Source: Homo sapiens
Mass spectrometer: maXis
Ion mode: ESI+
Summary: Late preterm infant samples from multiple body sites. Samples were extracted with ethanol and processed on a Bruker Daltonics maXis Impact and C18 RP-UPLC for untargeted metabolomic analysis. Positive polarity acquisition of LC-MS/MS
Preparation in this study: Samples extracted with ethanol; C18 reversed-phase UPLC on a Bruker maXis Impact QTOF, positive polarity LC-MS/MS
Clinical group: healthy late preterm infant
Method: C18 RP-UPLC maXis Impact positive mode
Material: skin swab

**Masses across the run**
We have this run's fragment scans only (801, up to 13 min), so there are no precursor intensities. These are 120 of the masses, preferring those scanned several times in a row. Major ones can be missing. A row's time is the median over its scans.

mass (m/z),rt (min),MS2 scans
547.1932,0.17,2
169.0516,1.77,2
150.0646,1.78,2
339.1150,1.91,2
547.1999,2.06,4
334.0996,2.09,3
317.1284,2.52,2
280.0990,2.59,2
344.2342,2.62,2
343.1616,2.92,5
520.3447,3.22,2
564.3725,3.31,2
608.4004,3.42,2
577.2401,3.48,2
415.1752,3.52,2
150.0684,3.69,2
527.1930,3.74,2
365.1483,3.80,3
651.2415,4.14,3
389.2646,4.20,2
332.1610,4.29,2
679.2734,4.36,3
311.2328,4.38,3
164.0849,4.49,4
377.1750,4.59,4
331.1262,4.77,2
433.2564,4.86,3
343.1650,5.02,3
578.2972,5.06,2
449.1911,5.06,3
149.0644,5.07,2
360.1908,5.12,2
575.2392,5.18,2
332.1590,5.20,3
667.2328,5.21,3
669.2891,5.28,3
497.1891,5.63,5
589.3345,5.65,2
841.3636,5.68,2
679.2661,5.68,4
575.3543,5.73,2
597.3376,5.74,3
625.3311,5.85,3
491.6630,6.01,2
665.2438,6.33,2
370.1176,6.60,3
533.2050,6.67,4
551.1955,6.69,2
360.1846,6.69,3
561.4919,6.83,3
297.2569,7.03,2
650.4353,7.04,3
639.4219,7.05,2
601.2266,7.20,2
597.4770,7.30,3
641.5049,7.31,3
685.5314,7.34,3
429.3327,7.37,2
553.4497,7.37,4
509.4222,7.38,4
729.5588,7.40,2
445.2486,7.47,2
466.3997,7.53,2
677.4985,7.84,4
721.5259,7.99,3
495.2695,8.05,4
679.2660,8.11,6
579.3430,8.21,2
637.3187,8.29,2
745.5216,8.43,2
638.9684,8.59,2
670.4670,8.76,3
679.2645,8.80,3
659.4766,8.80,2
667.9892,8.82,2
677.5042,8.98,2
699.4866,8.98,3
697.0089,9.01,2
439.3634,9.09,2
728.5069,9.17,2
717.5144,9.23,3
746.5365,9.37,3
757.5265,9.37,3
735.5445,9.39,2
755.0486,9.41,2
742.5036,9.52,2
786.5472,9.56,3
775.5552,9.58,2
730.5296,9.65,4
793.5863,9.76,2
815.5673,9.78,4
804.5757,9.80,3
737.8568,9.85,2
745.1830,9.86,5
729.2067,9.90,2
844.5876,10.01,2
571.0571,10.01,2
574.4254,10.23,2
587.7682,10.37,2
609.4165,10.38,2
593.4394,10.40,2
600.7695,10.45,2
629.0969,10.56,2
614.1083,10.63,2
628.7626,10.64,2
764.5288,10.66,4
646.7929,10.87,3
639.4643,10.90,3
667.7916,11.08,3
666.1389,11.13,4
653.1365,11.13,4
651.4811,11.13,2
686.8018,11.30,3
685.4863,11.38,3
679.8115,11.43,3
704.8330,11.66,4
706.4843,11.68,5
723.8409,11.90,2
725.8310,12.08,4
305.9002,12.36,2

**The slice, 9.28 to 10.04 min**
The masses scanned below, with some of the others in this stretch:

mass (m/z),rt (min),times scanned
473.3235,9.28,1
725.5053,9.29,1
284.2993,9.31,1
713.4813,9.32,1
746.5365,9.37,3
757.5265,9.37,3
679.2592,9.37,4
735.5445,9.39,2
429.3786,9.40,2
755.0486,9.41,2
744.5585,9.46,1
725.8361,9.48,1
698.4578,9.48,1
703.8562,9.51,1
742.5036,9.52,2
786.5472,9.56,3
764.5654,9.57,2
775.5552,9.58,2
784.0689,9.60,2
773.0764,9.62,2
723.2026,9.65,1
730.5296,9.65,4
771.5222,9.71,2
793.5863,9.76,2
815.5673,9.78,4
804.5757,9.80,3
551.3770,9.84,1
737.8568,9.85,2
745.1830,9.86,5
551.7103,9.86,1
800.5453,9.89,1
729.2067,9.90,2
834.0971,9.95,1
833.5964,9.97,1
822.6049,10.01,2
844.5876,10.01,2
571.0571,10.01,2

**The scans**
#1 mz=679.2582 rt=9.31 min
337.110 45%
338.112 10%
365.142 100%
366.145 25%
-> Candidate ion formulas, none certain: C33H43O15+, score 0.28. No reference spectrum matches.

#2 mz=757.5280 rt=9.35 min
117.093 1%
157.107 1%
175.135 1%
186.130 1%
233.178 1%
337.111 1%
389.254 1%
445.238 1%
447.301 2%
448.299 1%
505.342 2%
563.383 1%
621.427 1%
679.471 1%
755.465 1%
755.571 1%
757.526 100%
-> Ion formula probably C42H75N2NaO6P+. This ion alone may not settle the call. (p = 0.85).
Assigned peaks: 757.526 = C42H75N2NaO6P+ precursor; 186.130 = C13H16N+; 117.093 = C6H13O2+

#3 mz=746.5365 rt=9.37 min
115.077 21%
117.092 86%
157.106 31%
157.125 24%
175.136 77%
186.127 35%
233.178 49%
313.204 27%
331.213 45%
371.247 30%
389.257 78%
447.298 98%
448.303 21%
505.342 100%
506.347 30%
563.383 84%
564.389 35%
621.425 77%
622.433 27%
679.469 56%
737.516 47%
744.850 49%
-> Formula: undetermined. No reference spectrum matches.

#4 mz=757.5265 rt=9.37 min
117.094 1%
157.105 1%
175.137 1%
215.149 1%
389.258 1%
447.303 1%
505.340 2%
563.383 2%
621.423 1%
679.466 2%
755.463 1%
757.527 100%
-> Ion formula probably C42H75N2NaO6P+. This ion alone may not settle the call.

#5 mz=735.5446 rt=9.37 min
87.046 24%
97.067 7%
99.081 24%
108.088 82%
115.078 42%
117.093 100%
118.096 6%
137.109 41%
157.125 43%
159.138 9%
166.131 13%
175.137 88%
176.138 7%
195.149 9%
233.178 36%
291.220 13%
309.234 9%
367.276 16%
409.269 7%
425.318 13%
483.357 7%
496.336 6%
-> Ion formula probably C42H76N2O6P+. This scan alone may not settle the call.

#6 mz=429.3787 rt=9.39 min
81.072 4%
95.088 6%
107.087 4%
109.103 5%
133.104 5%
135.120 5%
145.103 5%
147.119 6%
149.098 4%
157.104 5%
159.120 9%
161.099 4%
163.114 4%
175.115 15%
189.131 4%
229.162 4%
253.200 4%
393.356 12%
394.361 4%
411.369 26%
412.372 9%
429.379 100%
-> Mass differences fit H2O to 411.369, 2 H2O to 393.356. Fragments with one fitting formula: 109.103 C8H13+, 107.087 C8H11+, 81.072 C6H9+. Formula: undetermined. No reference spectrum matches.

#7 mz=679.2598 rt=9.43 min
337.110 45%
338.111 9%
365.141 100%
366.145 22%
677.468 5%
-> Candidate ion formulas, none certain: C33H43O15+, score 0.37; C31H44NaO15+, score 0.10. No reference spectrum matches.

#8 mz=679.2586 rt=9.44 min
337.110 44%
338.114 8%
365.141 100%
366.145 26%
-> Candidate ion formulas, none certain: C33H43O15+, score 0.31. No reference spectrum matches.

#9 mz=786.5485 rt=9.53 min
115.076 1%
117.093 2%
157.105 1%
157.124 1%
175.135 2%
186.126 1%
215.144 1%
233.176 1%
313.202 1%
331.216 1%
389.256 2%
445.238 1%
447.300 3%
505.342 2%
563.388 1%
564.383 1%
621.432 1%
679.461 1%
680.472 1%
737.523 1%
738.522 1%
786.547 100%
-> Tentatively the lipid PC O-36:6 (C44H78NO7P, [M+Na]+). This ion alone may not settle the call. (p = 0.51).
Assigned peaks: 786.547 = C44H78NNaO7P+ precursor; 233.176 = C12H25O4+; 215.144 = C15H19O+; 175.135 = C9H19O3+; 157.124 = C9H17O2+; 117.093 = C6H13O2+; 115.076 = C6H11O2+

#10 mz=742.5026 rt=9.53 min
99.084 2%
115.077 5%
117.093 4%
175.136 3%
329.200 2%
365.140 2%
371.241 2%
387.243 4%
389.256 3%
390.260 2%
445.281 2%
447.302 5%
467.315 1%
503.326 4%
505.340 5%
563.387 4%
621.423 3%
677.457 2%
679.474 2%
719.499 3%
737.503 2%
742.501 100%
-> Candidate ion formulas, none certain: C40H73NO9P+, score 0.38. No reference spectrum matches.

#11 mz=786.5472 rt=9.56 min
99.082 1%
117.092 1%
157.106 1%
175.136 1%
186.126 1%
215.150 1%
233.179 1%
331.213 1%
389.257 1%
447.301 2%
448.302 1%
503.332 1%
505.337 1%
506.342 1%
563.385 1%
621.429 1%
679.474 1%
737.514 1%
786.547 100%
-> Tentatively the lipid PC O-36:6 (C44H78NO7P, [M+Na]+). This ion alone may not settle the call. (p = 0.65).
Assigned peaks: 786.547 = C44H78NNaO7P+ precursor; 117.092 = C6H13O2+; 99.082 = C6H11O+

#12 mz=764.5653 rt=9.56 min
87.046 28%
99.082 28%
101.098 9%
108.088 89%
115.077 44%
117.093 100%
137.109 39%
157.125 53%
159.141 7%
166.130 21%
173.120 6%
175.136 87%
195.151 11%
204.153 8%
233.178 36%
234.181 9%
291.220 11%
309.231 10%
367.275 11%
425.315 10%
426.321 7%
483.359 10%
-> Appears at about the same time as scan 9, and together they fit one molecule, C44H78NO7P, as [M+Na]+ there and [M+H]+ here. The ion is then C44H79NO7P+.
Assigned peaks: 483.359 = C28H52O4P+; 115.077 = C6H11O2+; 99.082 = C6H11O+; 87.046 = C4H7O2+

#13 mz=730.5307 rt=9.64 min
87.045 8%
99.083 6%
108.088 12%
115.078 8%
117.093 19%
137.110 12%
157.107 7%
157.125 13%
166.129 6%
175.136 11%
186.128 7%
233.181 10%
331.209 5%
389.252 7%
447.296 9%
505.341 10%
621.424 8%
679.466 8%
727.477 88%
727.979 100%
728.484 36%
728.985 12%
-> Fragments with one fitting formula: 117.093 C6H13O2+, 87.045 C4H7O2+. Formula: undetermined. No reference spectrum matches.

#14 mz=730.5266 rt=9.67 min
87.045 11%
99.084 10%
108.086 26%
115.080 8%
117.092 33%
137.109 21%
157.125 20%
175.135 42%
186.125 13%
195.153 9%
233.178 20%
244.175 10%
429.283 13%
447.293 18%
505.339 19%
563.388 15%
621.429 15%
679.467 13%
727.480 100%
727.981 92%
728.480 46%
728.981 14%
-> Fragments with one fitting formula: 137.109 C8H13N2+, 87.045 C4H7O2+. Formula: undetermined. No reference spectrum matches.

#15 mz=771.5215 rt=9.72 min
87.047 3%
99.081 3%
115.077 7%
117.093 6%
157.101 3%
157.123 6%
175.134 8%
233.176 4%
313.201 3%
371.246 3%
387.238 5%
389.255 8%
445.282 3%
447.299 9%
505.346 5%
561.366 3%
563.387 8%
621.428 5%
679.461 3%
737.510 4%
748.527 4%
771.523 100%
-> Fragments with one fitting formula: 115.077 C6H11O2+. Formula: undetermined. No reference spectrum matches.

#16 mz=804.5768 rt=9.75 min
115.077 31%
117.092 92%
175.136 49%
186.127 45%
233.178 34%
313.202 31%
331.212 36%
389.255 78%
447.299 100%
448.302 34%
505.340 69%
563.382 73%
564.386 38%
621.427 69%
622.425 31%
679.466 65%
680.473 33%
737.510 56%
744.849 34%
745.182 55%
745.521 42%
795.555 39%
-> Formula: undetermined. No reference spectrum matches.

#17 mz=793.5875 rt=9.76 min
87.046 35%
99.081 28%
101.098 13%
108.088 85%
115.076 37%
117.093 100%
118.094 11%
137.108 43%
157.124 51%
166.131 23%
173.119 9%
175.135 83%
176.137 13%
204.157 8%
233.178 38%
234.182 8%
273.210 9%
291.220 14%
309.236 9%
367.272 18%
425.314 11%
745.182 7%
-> Fragments with one fitting formula: 137.108 C8H13N2+, 101.098 C6H13O+, 87.046 C4H7O2+. Formula: undetermined. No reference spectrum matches.

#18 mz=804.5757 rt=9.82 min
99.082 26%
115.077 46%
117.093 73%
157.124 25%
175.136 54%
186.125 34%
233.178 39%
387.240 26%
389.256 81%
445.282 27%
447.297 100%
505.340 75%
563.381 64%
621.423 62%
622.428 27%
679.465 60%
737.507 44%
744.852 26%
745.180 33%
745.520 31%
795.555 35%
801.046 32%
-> Fragments with one fitting formula: 157.124 C9H17O2+. Formula: undetermined. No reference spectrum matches.

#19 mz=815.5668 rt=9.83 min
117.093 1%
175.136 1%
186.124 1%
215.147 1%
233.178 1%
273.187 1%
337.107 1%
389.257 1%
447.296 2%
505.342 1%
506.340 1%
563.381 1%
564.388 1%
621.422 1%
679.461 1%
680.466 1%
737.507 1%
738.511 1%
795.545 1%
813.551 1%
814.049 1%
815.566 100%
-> Ion formula probably C46H81NaO8P+. This ion alone may not settle the call.

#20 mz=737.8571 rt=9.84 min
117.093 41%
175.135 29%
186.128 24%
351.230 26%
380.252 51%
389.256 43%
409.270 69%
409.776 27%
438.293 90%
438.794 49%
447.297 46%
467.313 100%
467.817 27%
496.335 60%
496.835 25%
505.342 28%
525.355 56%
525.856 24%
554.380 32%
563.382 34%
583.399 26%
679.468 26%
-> Fragments with one fitting formula: 117.093 C6H13O2+. Formula: undetermined. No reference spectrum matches.

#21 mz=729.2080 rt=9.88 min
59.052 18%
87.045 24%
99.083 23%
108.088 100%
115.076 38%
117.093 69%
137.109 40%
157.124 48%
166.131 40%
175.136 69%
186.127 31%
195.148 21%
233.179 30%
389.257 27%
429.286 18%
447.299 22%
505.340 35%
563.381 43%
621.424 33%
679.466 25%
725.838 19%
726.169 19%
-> Fragments with one fitting formula: 137.109 C8H13N2+, 87.045 C4H7O2+. Formula: undetermined. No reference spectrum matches.

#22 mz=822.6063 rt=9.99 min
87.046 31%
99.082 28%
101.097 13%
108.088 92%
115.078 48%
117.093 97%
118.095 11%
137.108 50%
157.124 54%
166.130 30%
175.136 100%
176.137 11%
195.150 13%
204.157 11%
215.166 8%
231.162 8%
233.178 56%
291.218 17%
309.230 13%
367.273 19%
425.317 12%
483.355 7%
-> Fragments with one fitting formula: 157.124 C9H17O2+, 87.046 C4H7O2+. Formula: undetermined. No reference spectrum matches.

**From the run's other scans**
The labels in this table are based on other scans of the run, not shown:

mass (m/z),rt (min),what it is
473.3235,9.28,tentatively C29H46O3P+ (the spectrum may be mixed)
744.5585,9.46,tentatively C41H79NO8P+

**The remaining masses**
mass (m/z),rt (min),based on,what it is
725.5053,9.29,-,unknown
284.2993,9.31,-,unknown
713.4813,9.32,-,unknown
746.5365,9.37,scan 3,unknown
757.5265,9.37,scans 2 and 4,tentatively C42H75N2NaO6P+
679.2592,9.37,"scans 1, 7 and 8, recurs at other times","unknown (perhaps background, or a peak's tail)"
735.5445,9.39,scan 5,tentatively C42H76N2O6P+
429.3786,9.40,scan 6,unknown
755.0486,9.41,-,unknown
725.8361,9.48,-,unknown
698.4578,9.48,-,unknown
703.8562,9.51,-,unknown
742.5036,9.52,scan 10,unknown
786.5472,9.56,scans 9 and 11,"tentatively PC O-36:6, C44H78NO7P [M+Na]+"
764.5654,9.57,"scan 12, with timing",probably [M+H]+ of the molecule that gives 786.5472 (tentatively PC O-36:6)
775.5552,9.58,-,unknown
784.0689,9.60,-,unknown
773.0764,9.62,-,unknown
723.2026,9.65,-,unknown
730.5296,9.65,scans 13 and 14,unknown
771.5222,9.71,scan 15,unknown
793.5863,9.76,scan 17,unknown
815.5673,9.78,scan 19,tentatively C46H81NaO8P+
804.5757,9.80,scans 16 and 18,unknown
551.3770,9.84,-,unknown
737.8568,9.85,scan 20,unknown
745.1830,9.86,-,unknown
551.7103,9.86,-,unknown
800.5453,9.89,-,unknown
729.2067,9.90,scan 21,unknown
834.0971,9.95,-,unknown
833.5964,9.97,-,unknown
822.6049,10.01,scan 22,unknown
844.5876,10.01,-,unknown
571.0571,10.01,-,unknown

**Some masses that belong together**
- At 9.56 min, 2 masses probably come from one molecule, tentatively PC O-36:6 (C44H78NO7P): 786.5472 [M+Na]+ and 764.5654 [M+H]+.